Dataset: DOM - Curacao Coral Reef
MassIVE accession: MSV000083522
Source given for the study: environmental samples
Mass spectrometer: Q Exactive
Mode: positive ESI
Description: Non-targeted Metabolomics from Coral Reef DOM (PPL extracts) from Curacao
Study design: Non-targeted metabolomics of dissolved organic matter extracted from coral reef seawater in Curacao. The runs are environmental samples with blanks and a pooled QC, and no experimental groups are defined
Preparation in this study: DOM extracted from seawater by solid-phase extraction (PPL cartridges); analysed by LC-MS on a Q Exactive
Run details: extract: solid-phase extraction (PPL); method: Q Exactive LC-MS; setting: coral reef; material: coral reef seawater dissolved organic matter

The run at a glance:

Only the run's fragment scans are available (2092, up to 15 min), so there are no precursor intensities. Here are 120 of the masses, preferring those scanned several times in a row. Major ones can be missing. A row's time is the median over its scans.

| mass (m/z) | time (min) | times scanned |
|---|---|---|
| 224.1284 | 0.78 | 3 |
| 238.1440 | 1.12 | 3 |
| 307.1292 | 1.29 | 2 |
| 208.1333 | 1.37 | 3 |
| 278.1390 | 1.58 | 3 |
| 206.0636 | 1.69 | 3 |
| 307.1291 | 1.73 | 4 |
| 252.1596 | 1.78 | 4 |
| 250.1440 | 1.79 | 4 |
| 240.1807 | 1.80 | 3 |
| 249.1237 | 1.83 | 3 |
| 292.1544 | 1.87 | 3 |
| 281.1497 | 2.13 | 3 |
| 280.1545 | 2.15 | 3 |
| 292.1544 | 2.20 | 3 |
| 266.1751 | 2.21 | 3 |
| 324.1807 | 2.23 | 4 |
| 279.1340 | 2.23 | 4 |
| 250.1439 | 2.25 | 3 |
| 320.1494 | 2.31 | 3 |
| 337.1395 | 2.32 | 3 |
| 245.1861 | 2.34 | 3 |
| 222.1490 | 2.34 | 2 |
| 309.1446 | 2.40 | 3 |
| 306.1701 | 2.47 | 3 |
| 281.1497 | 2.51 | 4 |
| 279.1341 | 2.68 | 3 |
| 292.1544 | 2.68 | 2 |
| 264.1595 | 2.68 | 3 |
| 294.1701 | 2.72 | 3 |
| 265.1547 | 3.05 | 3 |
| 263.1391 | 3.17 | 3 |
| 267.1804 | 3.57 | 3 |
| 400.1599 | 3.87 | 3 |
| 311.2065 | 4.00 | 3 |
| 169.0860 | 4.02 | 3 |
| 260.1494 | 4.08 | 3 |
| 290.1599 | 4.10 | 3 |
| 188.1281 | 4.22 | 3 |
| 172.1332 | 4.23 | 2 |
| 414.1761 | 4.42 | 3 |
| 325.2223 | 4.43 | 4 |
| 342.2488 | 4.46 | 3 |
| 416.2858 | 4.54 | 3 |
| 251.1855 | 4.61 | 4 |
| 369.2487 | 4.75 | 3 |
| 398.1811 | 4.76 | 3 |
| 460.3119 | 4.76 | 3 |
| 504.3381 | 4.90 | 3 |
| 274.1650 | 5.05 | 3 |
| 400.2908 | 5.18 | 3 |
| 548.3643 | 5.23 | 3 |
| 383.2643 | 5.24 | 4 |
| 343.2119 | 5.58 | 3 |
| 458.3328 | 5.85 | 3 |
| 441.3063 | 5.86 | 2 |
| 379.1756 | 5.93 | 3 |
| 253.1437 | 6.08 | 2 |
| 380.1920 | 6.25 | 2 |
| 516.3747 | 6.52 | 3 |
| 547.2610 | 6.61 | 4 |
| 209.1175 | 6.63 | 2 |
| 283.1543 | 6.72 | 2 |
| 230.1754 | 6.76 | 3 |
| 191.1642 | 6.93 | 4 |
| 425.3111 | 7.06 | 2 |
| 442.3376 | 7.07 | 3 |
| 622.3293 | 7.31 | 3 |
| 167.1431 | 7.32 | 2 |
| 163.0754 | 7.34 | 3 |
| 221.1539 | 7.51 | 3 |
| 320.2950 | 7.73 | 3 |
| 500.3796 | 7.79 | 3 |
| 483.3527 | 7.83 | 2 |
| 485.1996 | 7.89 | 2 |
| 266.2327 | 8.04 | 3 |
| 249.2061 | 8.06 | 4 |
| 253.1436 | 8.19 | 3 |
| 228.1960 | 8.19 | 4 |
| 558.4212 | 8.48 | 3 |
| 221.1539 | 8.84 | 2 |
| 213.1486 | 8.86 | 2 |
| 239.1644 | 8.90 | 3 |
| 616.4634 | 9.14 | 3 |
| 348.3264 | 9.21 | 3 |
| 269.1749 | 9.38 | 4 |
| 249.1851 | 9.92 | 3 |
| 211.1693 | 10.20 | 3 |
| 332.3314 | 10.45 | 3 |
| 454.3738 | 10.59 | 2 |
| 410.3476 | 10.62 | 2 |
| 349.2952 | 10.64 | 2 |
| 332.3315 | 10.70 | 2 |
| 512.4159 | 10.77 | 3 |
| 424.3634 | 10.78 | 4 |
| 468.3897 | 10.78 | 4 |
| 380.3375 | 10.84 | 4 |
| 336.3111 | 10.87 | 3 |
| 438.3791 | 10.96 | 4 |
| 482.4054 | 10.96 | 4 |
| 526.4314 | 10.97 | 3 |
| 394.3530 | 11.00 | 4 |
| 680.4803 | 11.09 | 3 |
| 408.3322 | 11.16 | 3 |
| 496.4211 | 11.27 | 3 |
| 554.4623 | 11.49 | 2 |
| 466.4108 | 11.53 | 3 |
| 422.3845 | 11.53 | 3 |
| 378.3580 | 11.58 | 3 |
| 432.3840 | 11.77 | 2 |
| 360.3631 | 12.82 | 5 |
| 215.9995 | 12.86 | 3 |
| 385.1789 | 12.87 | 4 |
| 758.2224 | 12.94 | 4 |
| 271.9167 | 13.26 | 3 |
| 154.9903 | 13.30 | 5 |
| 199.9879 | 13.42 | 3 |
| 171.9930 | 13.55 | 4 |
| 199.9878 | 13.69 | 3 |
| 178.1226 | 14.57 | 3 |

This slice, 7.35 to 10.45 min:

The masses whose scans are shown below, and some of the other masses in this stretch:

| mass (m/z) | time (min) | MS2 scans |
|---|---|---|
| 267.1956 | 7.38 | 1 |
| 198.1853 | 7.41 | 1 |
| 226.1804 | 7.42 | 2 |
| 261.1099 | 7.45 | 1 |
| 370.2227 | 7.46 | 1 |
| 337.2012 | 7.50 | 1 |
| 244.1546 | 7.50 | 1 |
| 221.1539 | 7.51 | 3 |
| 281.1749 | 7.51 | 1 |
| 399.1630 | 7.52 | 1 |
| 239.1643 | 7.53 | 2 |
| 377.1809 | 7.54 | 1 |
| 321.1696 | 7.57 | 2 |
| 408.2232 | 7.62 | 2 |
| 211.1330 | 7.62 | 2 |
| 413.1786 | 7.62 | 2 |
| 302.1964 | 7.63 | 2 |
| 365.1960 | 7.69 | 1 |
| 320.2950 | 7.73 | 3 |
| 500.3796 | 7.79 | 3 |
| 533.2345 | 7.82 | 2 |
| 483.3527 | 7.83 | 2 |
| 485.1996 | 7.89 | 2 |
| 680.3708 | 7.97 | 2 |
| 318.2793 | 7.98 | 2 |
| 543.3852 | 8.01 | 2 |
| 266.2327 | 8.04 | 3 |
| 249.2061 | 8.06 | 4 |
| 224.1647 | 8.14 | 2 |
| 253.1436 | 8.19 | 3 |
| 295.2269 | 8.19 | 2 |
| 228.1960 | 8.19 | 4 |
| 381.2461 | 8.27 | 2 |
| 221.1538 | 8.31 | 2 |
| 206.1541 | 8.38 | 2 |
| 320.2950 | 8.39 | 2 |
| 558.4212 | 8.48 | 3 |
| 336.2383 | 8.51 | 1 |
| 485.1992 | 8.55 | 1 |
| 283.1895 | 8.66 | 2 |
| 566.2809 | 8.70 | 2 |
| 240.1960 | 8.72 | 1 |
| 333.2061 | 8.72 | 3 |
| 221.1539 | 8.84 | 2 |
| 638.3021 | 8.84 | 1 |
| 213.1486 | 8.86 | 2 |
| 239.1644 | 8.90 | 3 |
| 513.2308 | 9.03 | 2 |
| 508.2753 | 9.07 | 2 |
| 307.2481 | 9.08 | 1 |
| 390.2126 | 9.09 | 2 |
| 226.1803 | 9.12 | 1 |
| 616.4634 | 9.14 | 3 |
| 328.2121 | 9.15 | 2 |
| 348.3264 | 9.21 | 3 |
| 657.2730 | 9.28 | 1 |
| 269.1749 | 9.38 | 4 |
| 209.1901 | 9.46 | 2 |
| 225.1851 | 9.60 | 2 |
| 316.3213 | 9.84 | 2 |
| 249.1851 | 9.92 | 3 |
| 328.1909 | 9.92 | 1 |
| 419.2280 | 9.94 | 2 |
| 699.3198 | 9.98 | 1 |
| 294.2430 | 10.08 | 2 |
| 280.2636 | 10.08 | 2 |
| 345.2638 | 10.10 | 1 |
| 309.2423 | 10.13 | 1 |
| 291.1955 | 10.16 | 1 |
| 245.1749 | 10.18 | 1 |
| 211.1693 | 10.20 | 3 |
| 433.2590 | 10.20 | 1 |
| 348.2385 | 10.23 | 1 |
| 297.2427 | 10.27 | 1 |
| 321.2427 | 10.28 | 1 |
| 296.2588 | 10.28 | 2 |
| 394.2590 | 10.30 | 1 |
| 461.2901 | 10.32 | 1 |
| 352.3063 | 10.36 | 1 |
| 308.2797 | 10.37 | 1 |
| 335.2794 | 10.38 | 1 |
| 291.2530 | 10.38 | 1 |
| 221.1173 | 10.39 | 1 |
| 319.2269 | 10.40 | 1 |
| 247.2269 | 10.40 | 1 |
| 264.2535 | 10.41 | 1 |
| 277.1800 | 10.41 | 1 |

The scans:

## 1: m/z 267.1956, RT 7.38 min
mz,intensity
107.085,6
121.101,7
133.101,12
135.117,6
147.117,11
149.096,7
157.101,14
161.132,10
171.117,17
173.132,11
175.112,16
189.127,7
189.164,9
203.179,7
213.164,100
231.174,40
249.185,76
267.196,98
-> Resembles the [M+H-H2O]+ spectrum of aphidicolin (CC1(CO)C(O)CCC2(C)C1CCC1CC3CC12CCC3(O)CO, m/z 321.2424); the precursor differs by -C4H6. 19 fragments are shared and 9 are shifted. Ion formula C16H27O3+. The formula is firmer than the structure.
Annotated peaks:
- 267.196 = C16H27O3+ precursor
- 249.185 = C16H25O2+ (H2O lost)
- 231.174 = C16H23O+ (2 H2O lost)
- 213.164 = C16H21+ (3 H2O lost)
- 203.179 = C15H23+ (CH2O2 + H2O lost)
- 189.127 = C13H17O+
- 173.132 = C13H17+
- 171.117 = C13H15+
- 161.132 = C12H17+
- 149.096 = C10H13O+
- 147.117 = C11H15+
- 135.117 = C10H15+
- 133.101 = C10H13+
- 121.101 = C9H13+
- 107.085 = C8H11+

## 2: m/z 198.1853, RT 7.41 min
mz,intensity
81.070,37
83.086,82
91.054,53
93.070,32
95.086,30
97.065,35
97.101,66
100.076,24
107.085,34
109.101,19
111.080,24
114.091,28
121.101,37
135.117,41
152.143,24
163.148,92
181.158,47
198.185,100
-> Composition C12H24NO+; not identified further.
Annotated peaks:
- 198.185 = C12H24NO+ precursor
- 181.158 = C12H21O+ (NH3 lost)
- 163.148 = C12H19+ (H2O + NH3 lost)
- 152.143 = C10H18N+ (C2H6O lost)
- 135.117 = C10H15+
- 121.101 = C9H13+
- 114.091 = C6H12NO+ (C6H12 lost)
- 111.080 = C7H11O+ (C5H13N lost)
- 109.101 = C8H13+ (C4H11NO lost)
- 107.085 = C8H11+
- 100.076 = C5H10NO+ (C7H14 lost)
- 97.101 = C7H13+
- 97.065 = C6H9O+
- 95.086 = C7H11+
- 93.070 = C7H9+
- 91.054 = C7H7+
- 83.086 = C6H11+
- 81.070 = C6H9+

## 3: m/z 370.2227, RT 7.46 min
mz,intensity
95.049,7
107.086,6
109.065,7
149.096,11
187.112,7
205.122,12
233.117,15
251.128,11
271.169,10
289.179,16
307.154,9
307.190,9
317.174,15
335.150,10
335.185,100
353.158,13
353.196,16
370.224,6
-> C19H32NO6+; most likely C19H28O6 as [M+NH4]+. No structure assigned.
Annotated peaks:
- 370.224 = C19H32NO6+ precursor
- 353.196 = C19H29O6+ (NH3 lost)
- 335.185 = C19H27O5+ (H2O + NH3 lost)
- 317.174 = C19H25O4+ (2 H2O + NH3 lost)
- 307.190 = C18H27O4+ (CH5NO2 lost)
- 307.154 = C17H23O5+
- 289.179 = C18H25O3+
- 271.169 = C18H23O2+
- 251.128 = C14H19O4+
- 205.122 = C13H17O2+
- 187.112 = C13H15O+
- 149.096 = C10H13O+
- 109.065 = C7H9O+
- 107.086 = C8H11+
- 95.049 = C6H7O+

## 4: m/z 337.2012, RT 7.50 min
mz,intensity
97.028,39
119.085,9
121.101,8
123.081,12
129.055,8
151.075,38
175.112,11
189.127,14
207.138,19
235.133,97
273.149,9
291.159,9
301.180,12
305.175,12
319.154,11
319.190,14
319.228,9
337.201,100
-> Composition C19H29O5+; not identified further.
Annotated peaks:
- 337.201 = C19H29O5+ precursor
- 319.190 = C19H27O4+ (H2O lost)
- 305.175 = C18H25O4+ (CH4O lost)
- 301.180 = C19H25O3+ (2 H2O lost)
- 291.159 = C17H23O4+ (C2H6O lost)
- 273.149 = C17H21O3+
- 235.133 = C14H19O3+
- 207.138 = C13H19O2+
- 189.127 = C13H17O+
- 175.112 = C12H15O+
- 151.075 = C9H11O2+
- 129.055 = C6H9O3+
- 123.081 = C8H11O+
- 121.101 = C9H13+
- 119.085 = C9H11+
- 97.028 = C5H5O2+

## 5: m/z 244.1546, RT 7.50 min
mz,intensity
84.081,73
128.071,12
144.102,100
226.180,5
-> Icaridin acid, C12H21NO4, [M+H]+, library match (level 2). SMILES CCC(C)OC(=O)N1CCCCC1CC(=O)O.
Annotated peaks:
- 144.102 = C7H14NO2+ (*N1CCCCC1CC(=O)O)
- 128.071 = C6H10NO2+
- 84.081 = C5H10N+ tetrahydropyridinium (piperidine type)

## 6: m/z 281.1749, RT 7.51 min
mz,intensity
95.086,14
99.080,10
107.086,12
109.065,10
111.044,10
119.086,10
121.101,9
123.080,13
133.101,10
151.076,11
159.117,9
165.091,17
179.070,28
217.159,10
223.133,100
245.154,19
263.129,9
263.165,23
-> Composition C16H25O4+; not identified further.
Annotated peaks:
- 263.165 = C16H23O3+ (H2O lost)
- 245.154 = C16H21O2+ (2 H2O lost)
- 223.133 = C13H19O3+ (C3H6O lost)
- 217.159 = C15H21O+ (CH2O2 + H2O lost)
- 179.070 = C10H11O3+
- 165.091 = C10H13O2+
- 159.117 = C12H15+
- 151.076 = C9H11O2+
- 133.101 = C10H13+
- 123.080 = C8H11O+
- 121.101 = C9H13+
- 119.086 = C9H11+
- 111.044 = C6H7O2+
- 109.065 = C7H9O+
- 107.086 = C8H11+
- 99.080 = C6H11O+
- 95.086 = C7H11+

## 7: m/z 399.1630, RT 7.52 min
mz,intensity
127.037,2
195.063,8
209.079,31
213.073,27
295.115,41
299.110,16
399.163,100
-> C17H28NaO9+; most likely C17H28O9 as [M+Na]+. No structure assigned. Class: Carboxylic acids and derivatives.
Annotated peaks:
- 399.163 = C17H28NaO9+ precursor
- 299.110 = C12H20NaO7+
- 295.115 = C13H20NaO6+
- 213.073 = C8H14NaO5+
- 209.079 = C9H14NaO4+
- 195.063 = C8H12NaO4+
- 127.037 = C4H8NaO3+
Candidates for C17H28O9 [M+Na]+, with the chance of each:
- COC(=O)CC(C)OC(=O)CC(C)OC(=O)CC(C)OC(=O)CC(C)O (in silico) (20%)
- something else (80%)

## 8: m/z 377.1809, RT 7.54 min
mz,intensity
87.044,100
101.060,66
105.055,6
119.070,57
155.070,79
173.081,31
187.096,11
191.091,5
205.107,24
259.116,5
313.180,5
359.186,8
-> Comes out with scan 7, and together they fit one molecule, C17H28O9, as [M+Na]+ there and [M+H]+ here. So this ion is probably C17H29O9+.
Annotated peaks:
- 205.107 = C9H17O5+
- 191.091 = C8H15O5+
- 187.096 = C9H15O4+
- 173.081 = C8H13O4+
- 155.070 = C8H11O3+
- 119.070 = C5H11O3+
- 105.055 = C4H9O3+
- 101.060 = C5H9O2+
- 87.044 = C4H7O2+

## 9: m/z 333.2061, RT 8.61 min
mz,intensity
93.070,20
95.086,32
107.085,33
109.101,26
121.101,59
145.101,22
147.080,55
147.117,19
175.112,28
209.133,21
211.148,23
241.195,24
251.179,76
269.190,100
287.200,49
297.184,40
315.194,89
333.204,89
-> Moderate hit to 7beta,18-Dihydroxykaurenolide, C=C1CC23CC1CCC2C1(C)CCCC2(CO)C(=O)OC(C21)C3O; C20H28O4 as [M+H]+. The formula is firmer than the structure. The spectrum does not separate it from C=C1CCC2C(C)(CO)C(O)CCC2(C)C1C=CC1=CCOC1=O. Class: Lipids and lipid-like molecules / Prenol lipids.
Annotated peaks:
- 333.204 = C20H29O4+ precursor
- 315.194 = C20H27O3+ (H2O lost)
- 287.200 = C19H27O2+ (CH2O2 lost)
- 269.190 = C19H25O+ (CH2O2 + H2O lost)
- 251.179 = C19H23+
- 241.195 = C18H25+ (C2H4O4 lost)
- 211.148 = C16H19+
- 175.112 = C12H15O+
- 147.117 = C11H15+
- 145.101 = C11H13+
- 121.101 = C9H13+
- 107.085 = C8H11+
- 95.086 = C7H11+
- 93.070 = C7H9+

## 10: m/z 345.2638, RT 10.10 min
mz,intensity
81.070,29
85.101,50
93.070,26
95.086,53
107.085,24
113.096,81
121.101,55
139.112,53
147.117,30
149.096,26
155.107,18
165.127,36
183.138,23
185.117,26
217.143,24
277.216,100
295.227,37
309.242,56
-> Tentatively the lipid FA 18:1;O3 methyl ester (C19H36O5, [M+H]+).
Annotated peaks:
- 309.242 = C19H33O3+ (2 H2O lost)
- 295.227 = C18H31O3+
- 277.216 = C18H29O2+
- 217.143 = C11H21O4+
- 185.117 = C10H17O3+
- 183.138 = C11H19O2+
- 165.127 = C11H17O+
- 155.107 = C9H15O2+
- 149.096 = C10H13O+
- 147.117 = C11H15+
- 139.112 = C9H15O+
- 121.101 = C9H13+
- 113.096 = C7H13O+
- 107.085 = C8H11+
- 95.086 = C7H11+
- 93.070 = C7H9+
- 85.101 = C6H13+
- 81.070 = C6H9+

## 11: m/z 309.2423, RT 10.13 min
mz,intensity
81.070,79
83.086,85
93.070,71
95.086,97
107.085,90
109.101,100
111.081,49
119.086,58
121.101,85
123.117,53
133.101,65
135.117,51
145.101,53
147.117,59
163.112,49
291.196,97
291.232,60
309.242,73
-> Comes out with scan 10, and the two masses fit one molecule, C19H36O5, as [M+H]+ there and [M+H-2H2O]+ here. So this ion is probably C19H33O3+.
Annotated peaks:
- 309.242 = C19H33O3+ precursor
- 291.232 = C19H31O2+ (H2O lost)
- 163.112 = C11H15O+
- 147.117 = C11H15+
- 145.101 = C11H13+
- 135.117 = C10H15+
- 133.101 = C10H13+
- 123.117 = C9H15+
- 121.101 = C9H13+
- 119.086 = C9H11+
- 111.081 = C7H11O+
- 109.101 = C8H13+
- 107.085 = C8H11+
- 95.086 = C7H11+
- 93.070 = C7H9+
- 83.086 = C6H11+
- 81.070 = C6H9+

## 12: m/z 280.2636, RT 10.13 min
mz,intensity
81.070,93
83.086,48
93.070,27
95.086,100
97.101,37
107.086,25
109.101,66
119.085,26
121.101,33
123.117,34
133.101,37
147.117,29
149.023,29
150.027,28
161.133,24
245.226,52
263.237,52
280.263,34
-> Composition C18H34NO+; not identified further.
Annotated peaks:
- 280.263 = C18H34NO+ precursor
- 263.237 = C18H31O+ (NH3 lost)
- 245.226 = C18H29+ (H2O + NH3 lost)
- 147.117 = C11H15+
- 133.101 = C10H13+
- 123.117 = C9H15+
- 121.101 = C9H13+
- 119.085 = C9H11+
- 109.101 = C8H13+
- 107.086 = C8H11+
- 97.101 = C7H13+
- 95.086 = C7H11+
- 93.070 = C7H9+
- 83.086 = C6H11+
- 81.070 = C6H9+

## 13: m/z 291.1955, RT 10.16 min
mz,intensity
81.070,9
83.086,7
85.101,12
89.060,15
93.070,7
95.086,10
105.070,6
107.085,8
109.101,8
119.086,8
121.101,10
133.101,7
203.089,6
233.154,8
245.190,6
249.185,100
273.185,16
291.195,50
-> Composition C18H27O3+; not identified further.
Annotated peaks:
- 291.195 = C18H27O3+ precursor
- 273.185 = C18H25O2+ (H2O lost)
- 249.185 = C16H25O2+ (C2H2O lost)
- 245.190 = C17H25O+ (CH2O2 lost)
- 233.154 = C15H21O2+ (C3H6O lost)
- 133.101 = C10H13+
- 121.101 = C9H13+
- 119.086 = C9H11+
- 109.101 = C8H13+
- 107.085 = C8H11+
- 105.070 = C8H9+
- 95.086 = C7H11+
- 93.070 = C7H9+
- 85.101 = C6H13+
- 83.086 = C6H11+
- 81.070 = C6H9+

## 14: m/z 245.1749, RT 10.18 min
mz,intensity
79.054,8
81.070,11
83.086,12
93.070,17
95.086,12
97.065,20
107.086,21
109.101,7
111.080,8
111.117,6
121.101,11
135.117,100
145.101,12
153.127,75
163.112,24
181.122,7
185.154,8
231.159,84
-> C13H25O4+; most likely C13H24O4 as [M+H]+. No structure assigned. Class: Fatty Acyls.
Annotated peaks:
- 231.159 = C12H23O4+ (CH2 lost)
- 185.154 = C11H21O2+ (C2H4O2 lost)
- 181.122 = C11H17O2+
- 163.112 = C11H15O+
- 153.127 = C10H17O+ (C3H8O3 lost)
- 145.101 = C11H13+
- 135.117 = C10H15+
- 121.101 = C9H13+
- 111.117 = C8H15+
- 111.080 = C7H11O+
- 109.101 = C8H13+
- 107.086 = C8H11+
- 97.065 = C6H9O+
- 95.086 = C7H11+
- 93.070 = C7H9+
- 83.086 = C6H11+
- 81.070 = C6H9+
- 79.054 = C6H7+
Candidates for C13H24O4 [M+H]+, with the chance of each:
- Dimethyl undecanedioate, COC(=O)CCCCCCCCCC(=O)OC (14%)
- 12-methoxy-12-oxododecanoic acid, COC(=O)CCCCCCCCCCC(=O)O (4%)
- something else (82%)

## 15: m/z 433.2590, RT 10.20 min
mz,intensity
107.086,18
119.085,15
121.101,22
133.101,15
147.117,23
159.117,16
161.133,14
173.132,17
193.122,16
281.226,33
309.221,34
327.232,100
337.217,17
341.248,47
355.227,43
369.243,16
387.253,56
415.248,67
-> Composition C25H37O6+; not identified further.
Annotated peaks:
- 415.248 = C25H35O5+ (H2O lost)
- 387.253 = C24H35O4+ (CH2O2 lost)
- 369.243 = C24H33O3+ (CH2O2 + H2O lost)
- 355.227 = C23H31O3+ (C2H6O3 lost)
- 341.248 = C23H33O2+ (C2H4O4 lost)
- 337.217 = C23H29O2+
- 327.232 = C22H31O2+
- 309.221 = C22H29O+
- 281.226 = C21H29+
- 193.122 = C12H17O2+
- 173.132 = C13H17+
- 161.133 = C12H17+
- 159.117 = C12H15+
- 147.117 = C11H15+
- 133.101 = C10H13+
- 121.101 = C9H13+
- 119.085 = C9H11+
- 107.086 = C8H11+

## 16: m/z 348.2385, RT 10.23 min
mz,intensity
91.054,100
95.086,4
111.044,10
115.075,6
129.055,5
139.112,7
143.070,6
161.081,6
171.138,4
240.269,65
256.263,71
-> Ion formula probably C17H34NO6+.
Annotated peaks:
- 171.138 = C10H19O2+
- 161.081 = C7H13O4+
- 143.070 = C7H11O3+
- 139.112 = C9H15O+
- 129.055 = C6H9O3+
- 115.075 = C6H11O2+
- 111.044 = C6H7O2+
- 95.086 = C7H11+
- 91.054 = C7H7+

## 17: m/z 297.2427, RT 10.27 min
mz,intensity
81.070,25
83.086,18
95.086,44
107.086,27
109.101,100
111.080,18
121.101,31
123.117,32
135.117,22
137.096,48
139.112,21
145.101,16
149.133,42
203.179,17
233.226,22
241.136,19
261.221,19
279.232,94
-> Composition C18H33O3+; not identified further.
Annotated peaks:
- 279.232 = C18H31O2+ (H2O lost)
- 261.221 = C18H29O+ (2 H2O lost)
- 233.226 = C17H29+ (CH2O2 + H2O lost)
- 203.179 = C15H23+
- 149.133 = C11H17+
- 145.101 = C11H13+
- 139.112 = C9H15O+
- 137.096 = C9H13O+
- 135.117 = C10H15+
- 123.117 = C9H15+
- 121.101 = C9H13+
- 111.080 = C7H11O+
- 109.101 = C8H13+
- 107.086 = C8H11+
- 95.086 = C7H11+
- 83.086 = C6H11+
- 81.070 = C6H9+

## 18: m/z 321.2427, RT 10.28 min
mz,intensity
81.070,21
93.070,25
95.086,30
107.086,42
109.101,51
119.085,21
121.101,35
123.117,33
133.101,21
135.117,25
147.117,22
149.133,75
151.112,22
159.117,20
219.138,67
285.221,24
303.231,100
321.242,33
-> C20H33O3+; most likely C20H32O3 as [M+H]+. No structure assigned. Class: Prenol lipids.
Annotated peaks:
- 321.242 = C20H33O3+ precursor
- 303.231 = C20H31O2+ (H2O lost)
- 285.221 = C20H29O+ (2 H2O lost)
- 219.138 = C14H19O2+
- 159.117 = C12H15+
- 151.112 = C10H15O+
- 149.133 = C11H17+
- 147.117 = C11H15+
- 135.117 = C10H15+
- 133.101 = C10H13+
- 123.117 = C9H15+
- 121.101 = C9H13+
- 119.085 = C9H11+
- 109.101 = C8H13+
- 107.086 = C8H11+
- 95.086 = C7H11+
- 93.070 = C7H9+
- 81.070 = C6H9+

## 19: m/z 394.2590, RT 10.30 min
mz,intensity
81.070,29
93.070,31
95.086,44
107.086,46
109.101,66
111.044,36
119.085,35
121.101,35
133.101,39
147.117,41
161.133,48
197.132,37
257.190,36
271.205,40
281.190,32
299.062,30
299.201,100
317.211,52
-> C22H36NO5+; most likely C22H32O5 as [M+NH4]+. No structure assigned.
Annotated peaks:
- 317.211 = C20H29O3+ (C2H7NO2 lost)
- 299.201 = C20H27O2+
- 281.190 = C20H25O+
- 271.205 = C19H27O+
- 257.190 = C18H25O+
- 197.132 = C15H17+
- 161.133 = C12H17+
- 147.117 = C11H15+
- 133.101 = C10H13+
- 121.101 = C9H13+
- 119.085 = C9H11+
- 111.044 = C6H7O2+
- 109.101 = C8H13+
- 107.086 = C8H11+
- 95.086 = C7H11+
- 93.070 = C7H9+
- 81.070 = C6H9+

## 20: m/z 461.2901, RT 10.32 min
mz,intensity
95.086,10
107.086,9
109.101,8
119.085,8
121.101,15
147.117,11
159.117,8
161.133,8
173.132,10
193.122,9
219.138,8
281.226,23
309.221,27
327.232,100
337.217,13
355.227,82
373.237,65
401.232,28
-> Composition C27H41O6+; not identified further.
Annotated peaks:
- 401.232 = C24H33O5+ (C3H8O lost)
- 373.237 = C23H33O4+ (C4H8O2 lost)
- 355.227 = C23H31O3+
- 327.232 = C22H31O2+
- 309.221 = C22H29O+
- 281.226 = C21H29+
- 219.138 = C14H19O2+
- 193.122 = C12H17O2+
- 173.132 = C13H17+
- 161.133 = C12H17+
- 159.117 = C12H15+
- 147.117 = C11H15+
- 121.101 = C9H13+
- 119.085 = C9H11+
- 109.101 = C8H13+
- 107.086 = C8H11+
- 95.086 = C7H11+

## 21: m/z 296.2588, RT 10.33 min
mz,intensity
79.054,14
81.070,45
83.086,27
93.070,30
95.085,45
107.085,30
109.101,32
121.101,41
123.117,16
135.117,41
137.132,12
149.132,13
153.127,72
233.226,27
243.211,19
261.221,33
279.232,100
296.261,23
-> Composition C18H34NO2+; not identified further.
Annotated peaks:
- 296.261 = C18H34NO2+ precursor
- 279.232 = C18H31O2+ (NH3 lost)
- 261.221 = C18H29O+ (H2O + NH3 lost)
- 243.211 = C18H27+ (2 H2O + NH3 lost)
- 233.226 = C17H29+ (CH5NO2 lost)
- 153.127 = C10H17O+
- 149.132 = C11H17+
- 137.132 = C10H17+
- 135.117 = C10H15+
- 123.117 = C9H15+
- 121.101 = C9H13+
- 109.101 = C8H13+
- 107.085 = C8H11+
- 95.085 = C7H11+
- 93.070 = C7H9+
- 83.086 = C6H11+
- 81.070 = C6H9+
- 79.054 = C6H7+

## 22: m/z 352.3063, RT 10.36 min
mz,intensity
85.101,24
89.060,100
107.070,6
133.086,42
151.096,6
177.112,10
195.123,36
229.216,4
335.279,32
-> C18H42NO5+; most likely C18H38O5 as [M+NH4]+. No structure assigned. Class: Organooxygen compounds.
Annotated peaks:
- 335.279 = C18H39O5+ (NH3 lost)
- 195.123 = C8H19O5+
- 151.096 = C6H15O4+
- 107.070 = C4H11O3+
- 85.101 = C6H13+
Candidates for C18H38O5 [M+NH4]+, with the chance of each:
- 2-[2-[2-(2-decoxyethoxy)ethoxy]ethoxy]ethanol, CCCCCCCCCCOCCOCCOCCOCCO (37%)
- 2-[2-[2-[2-(8-methylnonoxy)ethoxy]ethoxy]ethoxy]ethanol, CC(C)CCCCCCCOCCOCCOCCOCCO (5%)
- something else (58%)

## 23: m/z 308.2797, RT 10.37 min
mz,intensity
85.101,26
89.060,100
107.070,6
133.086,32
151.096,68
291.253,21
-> [M+NH4]+ of C16H34O4; a weak lead is 2-[2-(2-decoxyethoxy)ethoxy]ethanol, CCCCCCCCCCOCCOCCOCCO or something close to it. Class: Organooxygen compounds.
Annotated peaks:
- 291.253 = C16H35O4+ (NH3 lost)
- 151.096 = C6H15O4+
- 107.070 = C4H11O3+
- 85.101 = C6H13+

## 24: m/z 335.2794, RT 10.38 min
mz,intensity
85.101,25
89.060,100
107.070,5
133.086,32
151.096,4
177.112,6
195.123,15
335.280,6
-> Appears at about the same time as scan 22, and the two masses fit one molecule, C18H38O5, as [M+NH4]+ there and [M+H]+ here. So this ion is probably C18H39O5+.
Annotated peaks:
- 335.280 = C18H39O5+ precursor
- 195.123 = C8H19O5+
- 151.096 = C6H15O4+
- 107.070 = C4H11O3+

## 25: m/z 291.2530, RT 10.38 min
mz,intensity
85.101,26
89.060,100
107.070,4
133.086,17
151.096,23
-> Appears at about the same time as scan 23, and together they fit one molecule, C16H34O4, as [M+NH4]+ there and [M+H]+ here. The ion is then C16H35O4+.
Annotated peaks:
- 151.096 = C6H15O4+
- 107.070 = C4H11O3+
- 85.101 = C6H13+

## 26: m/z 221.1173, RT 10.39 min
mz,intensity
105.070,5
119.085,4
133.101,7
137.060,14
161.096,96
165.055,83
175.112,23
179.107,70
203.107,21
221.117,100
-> Composition C13H17O3+; not identified further.
Annotated peaks:
- 221.117 = C13H17O3+ precursor
- 203.107 = C13H15O2+ (H2O lost)
- 179.107 = C11H15O2+ (C2H2O lost)
- 175.112 = C12H15O+ (CH2O2 lost)
- 165.055 = C9H9O3+ (C4H8 lost)
- 161.096 = C11H13O+ (C2H4O2 lost)
- 137.060 = C8H9O2+ (C5H8O lost)
- 133.101 = C10H13+ (C3H4O3 lost)
- 119.085 = C9H11+
- 105.070 = C8H9+

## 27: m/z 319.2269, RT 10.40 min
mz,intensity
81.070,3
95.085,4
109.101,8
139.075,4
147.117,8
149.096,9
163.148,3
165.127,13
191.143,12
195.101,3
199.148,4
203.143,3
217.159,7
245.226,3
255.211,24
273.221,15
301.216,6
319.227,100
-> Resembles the [M+H-H2O]+ spectrum of 7-hydroxy-1,4a-dimethyl-9-oxo-7-propan-2-yl-2,3,4,4b,5,6,10,10a-octahydrophenanthrene-1-carboxylic acid (CC(C)C1(O)C=C2C(=O)CC3C(C)(C(=O)O)CCCC3(C)C2CC1, m/z 317.2111); the precursor differs by +H2. (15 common, 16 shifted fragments) That gives C20H31O3+. Suggests two more hydrogens (a reduced form). The formula is firmer than the structure.
Annotated peaks:
- 319.227 = C20H31O3+ precursor
- 301.216 = C20H29O2+ (H2O lost)
- 273.221 = C19H29O+ (CH2O2 lost)
- 255.211 = C19H27+ (CH2O2 + H2O lost)
- 245.226 = C18H29+ (C2H2O3 lost)
- 217.159 = C15H21O+
- 203.143 = C14H19O+
- 199.148 = C15H19+
- 191.143 = C13H19O+
- 165.127 = C11H17O+
- 163.148 = C12H19+
- 149.096 = C10H13O+
- 147.117 = C11H15+
- 139.075 = C8H11O2+
- 109.101 = C8H13+
- 95.085 = C7H11+
- 81.070 = C6H9+

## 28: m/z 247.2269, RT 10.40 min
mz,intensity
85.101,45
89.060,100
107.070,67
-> C14H31O3+; most likely C14H30O3 as [M+H]+. No structure assigned.
Annotated peaks:
- 107.070 = C4H11O3+
- 85.101 = C6H13+
Candidates for C14H30O3 [M+H]+, with the chance of each:
- 2-(2-decoxyethoxy)ethanol, CCCCCCCCCCOCCOCCO (37%)
- something else (63%)

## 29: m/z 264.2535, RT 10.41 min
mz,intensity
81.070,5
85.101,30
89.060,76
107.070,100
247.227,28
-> Comes out with scan 28, and the two masses fit one molecule, C14H30O3, as [M+H]+ there and [M+NH4]+ here. The ion is then C14H34NO3+.
Annotated peaks:
- 247.227 = C14H31O3+ (NH3 lost)
- 107.070 = C4H11O3+
- 85.101 = C6H13+
- 81.070 = C6H9+
Candidates for C14H30O3 [M+NH4]+, with the chance of each:
- 2-(2-decoxyethoxy)ethanol, CCCCCCCCCCOCCOCCO (24%)
- 2-[2-(8-methylnonoxy)ethoxy]ethanol, CC(C)CCCCCCCOCCOCCO (8%)
- 2-[2-(7-methylnonoxy)ethoxy]ethanol, CCC(C)CCCCCCOCCOCCO (4%)
- something else (64%)

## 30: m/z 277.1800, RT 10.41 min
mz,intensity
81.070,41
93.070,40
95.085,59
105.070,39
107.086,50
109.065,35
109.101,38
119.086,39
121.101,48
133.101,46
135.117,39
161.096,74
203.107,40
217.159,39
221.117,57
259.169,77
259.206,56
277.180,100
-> Composition C17H25O3+; not identified further.
Annotated peaks:
- 277.180 = C17H25O3+ precursor
- 259.169 = C17H23O2+ (H2O lost)
- 221.117 = C13H17O3+ (C4H8 lost)
- 217.159 = C15H21O+ (C2H4O2 lost)
- 203.107 = C13H15O2+ (C4H10O lost)
- 161.096 = C11H13O+
- 135.117 = C10H15+
- 133.101 = C10H13+
- 121.101 = C9H13+
- 119.086 = C9H11+
- 109.101 = C8H13+
- 109.065 = C7H9O+
- 107.086 = C8H11+
- 105.070 = C8H9+
- 95.085 = C7H11+
- 93.070 = C7H9+
- 81.070 = C6H9+

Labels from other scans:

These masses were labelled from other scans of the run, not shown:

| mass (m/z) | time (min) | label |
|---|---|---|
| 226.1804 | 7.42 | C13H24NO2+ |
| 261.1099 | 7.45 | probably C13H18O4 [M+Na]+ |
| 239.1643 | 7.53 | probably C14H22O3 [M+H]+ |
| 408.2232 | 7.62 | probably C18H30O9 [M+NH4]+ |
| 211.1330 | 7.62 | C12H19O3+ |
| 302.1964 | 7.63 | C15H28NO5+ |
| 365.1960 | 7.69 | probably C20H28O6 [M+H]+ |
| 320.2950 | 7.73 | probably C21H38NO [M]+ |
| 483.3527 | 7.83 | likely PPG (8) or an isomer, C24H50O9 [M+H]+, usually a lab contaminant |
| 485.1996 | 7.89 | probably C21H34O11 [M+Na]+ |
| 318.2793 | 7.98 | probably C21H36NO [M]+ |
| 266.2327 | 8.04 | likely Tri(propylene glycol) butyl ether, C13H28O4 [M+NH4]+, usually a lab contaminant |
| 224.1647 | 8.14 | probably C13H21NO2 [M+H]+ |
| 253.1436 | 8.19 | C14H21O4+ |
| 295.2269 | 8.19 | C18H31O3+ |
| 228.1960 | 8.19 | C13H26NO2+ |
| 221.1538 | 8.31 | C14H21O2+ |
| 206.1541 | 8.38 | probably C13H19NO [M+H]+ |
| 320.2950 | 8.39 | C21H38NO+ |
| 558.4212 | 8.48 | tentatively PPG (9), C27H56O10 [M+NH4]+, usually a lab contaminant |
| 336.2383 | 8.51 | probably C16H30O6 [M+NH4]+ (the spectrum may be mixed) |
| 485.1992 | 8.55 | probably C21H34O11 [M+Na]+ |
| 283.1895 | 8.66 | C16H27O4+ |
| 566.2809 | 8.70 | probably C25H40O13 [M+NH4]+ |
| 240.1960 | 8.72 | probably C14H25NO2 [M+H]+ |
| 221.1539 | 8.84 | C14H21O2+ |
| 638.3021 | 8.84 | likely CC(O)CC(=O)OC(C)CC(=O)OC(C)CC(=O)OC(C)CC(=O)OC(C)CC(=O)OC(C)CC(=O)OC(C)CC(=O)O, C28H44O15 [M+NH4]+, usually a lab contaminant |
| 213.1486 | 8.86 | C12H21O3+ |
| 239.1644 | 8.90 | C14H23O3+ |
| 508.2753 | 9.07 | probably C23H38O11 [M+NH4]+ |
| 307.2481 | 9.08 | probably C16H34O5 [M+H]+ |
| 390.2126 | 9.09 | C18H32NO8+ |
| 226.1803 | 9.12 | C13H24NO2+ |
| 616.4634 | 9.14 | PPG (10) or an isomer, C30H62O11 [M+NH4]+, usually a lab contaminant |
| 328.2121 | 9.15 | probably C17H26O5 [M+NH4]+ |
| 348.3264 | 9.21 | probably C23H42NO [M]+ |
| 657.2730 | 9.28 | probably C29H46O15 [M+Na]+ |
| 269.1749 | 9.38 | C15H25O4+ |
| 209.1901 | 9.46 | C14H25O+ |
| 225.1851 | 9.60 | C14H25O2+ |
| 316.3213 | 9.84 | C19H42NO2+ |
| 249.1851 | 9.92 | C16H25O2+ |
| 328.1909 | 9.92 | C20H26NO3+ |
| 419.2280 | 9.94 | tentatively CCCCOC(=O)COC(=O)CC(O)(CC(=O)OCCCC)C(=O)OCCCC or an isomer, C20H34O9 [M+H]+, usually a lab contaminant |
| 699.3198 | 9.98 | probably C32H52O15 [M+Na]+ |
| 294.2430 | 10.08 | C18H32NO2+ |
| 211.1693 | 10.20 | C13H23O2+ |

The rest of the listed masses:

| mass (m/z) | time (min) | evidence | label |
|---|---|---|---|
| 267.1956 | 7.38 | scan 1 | C16H27O3+ |
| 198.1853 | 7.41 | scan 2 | C12H24NO+ |
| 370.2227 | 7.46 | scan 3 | probably C19H28O6 [M+NH4]+ |
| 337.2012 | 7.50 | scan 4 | C19H29O5+ |
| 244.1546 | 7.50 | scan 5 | putatively Icaridin acid, C12H21NO4 [M+H]+ |
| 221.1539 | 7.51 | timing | probably [M+H-H2O]+ of the molecule that gives 239.1643 (C14H22O3) |
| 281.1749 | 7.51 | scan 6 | C16H25O4+ |
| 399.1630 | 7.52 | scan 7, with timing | probably [M+Na]+ of the molecule that gives 377.1809 (C17H28O9) |
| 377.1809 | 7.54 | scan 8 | probably C17H28O9 [M+H]+ |
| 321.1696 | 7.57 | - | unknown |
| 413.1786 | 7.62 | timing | probably [M+Na]+ of the molecule that gives 408.2232 (C18H30O9) |
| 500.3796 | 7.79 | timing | probably [M+NH4]+ of the molecule that gives 483.3527 (likely PPG (8) or an isomer), usually a lab contaminant |
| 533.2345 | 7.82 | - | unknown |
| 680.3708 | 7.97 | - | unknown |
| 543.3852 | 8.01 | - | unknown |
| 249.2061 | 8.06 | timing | probably [M+H]+ of the molecule that gives 266.2327 (likely Tri(propylene glycol) butyl ether), usually a lab contaminant |
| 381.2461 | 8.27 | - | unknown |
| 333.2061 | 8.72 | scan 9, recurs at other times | tentatively 7beta,18-Dihydroxykaurenolide or an isomer, C20H28O4 [M+H]+ (perhaps background, or a peak's tail) |
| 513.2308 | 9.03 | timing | probably [M+Na]+ of the molecule that gives 508.2753 (C23H38O11) |
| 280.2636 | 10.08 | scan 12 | C18H34NO+ |
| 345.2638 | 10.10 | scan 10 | tentatively FA 18:1;O3 methyl ester, C19H36O5 [M+H]+ |
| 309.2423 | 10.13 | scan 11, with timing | probably [M+H-2H2O]+ of the molecule that gives 345.2638 (tentatively FA 18:1;O3 methyl ester) |
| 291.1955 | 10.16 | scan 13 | C18H27O3+ |
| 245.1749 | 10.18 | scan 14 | probably C13H24O4 [M+H]+ |
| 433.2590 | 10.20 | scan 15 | C25H37O6+ |
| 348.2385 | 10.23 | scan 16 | tentatively C17H34NO6+ |
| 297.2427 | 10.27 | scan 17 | C18H33O3+ |
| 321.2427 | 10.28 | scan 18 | probably C20H32O3 [M+H]+ |
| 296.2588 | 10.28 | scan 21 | C18H34NO2+ |
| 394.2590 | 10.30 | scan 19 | probably C22H32O5 [M+NH4]+ |
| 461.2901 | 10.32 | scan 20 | C27H41O6+ |
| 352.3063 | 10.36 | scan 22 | probably C18H38O5 [M+NH4]+, in a PEG-type series, so probably a contaminant |
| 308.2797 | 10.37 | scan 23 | tentatively 2-[2-(2-decoxyethoxy)ethoxy]ethanol or an isomer, C16H34O4 [M+NH4]+, usually a lab contaminant |
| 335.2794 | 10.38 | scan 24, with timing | probably [M+H]+ of the molecule that gives 352.3063 (C18H38O5), in a PEG-type series, so probably a contaminant |
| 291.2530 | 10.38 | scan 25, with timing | probably [M+H]+ of the molecule that gives 308.2797 (tentatively 2-[2-(2-decoxyethoxy)ethoxy]ethanol or an isomer), usually a lab contaminant |
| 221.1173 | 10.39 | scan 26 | C13H17O3+ |
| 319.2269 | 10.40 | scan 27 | C20H31O3+ |
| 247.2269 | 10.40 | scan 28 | probably C14H30O3 [M+H]+ |
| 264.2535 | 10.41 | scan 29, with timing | probably [M+NH4]+ of the molecule that gives 247.2269 (C14H30O3) |
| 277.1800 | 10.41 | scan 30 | C17H25O3+ |

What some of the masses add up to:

- At 7.53 min, 2 masses probably come from one molecule, C14H22O3: 239.1643 [M+H]+ and 221.1539 [M+H-H2O]+.
- At 7.54 min, 2 masses probably come from one molecule, C17H28O9: 377.1809 [M+H]+ and 399.1630 [M+Na]+.
- At 7.62 min, 2 masses probably come from one molecule, C18H30O9: 408.2232 [M+NH4]+ and 413.1786 [M+Na]+.
- At 7.83 min, 2 masses probably come from one molecule, likely PPG (8) or an isomer (C24H50O9), usually a lab contaminant: 483.3527 [M+H]+ and 500.3796 [M+NH4]+.
- At 8.04 min, 2 masses probably come from one molecule, likely Tri(propylene glycol) butyl ether (C13H28O4), usually a lab contaminant: 266.2327 [M+NH4]+ and 249.2061 [M+H]+.
- At 9.07 min, 2 masses probably come from one molecule, C23H38O11: 508.2753 [M+NH4]+ and 513.2308 [M+Na]+.
- At 10.10 min, 2 masses probably come from one molecule, tentatively FA 18:1;O3 methyl ester (C19H36O5): 345.2638 [M+H]+ and 309.2423 [M+H-2H2O]+.
- At 10.36 min, 2 masses probably come from one molecule, C18H38O5, in a PEG-type series, so probably a contaminant: 352.3063 [M+NH4]+ and 335.2794 [M+H]+.
- At 10.37 min, 2 masses probably come from one molecule, tentatively 2-[2-(2-decoxyethoxy)ethoxy]ethanol or an isomer (C16H34O4), usually a lab contaminant: 308.2797 [M+NH4]+ and 291.2530 [M+H]+.
- At 10.40 min, 2 masses probably come from one molecule, C14H30O3: 247.2269 [M+H]+ and 264.2535 [M+NH4]+.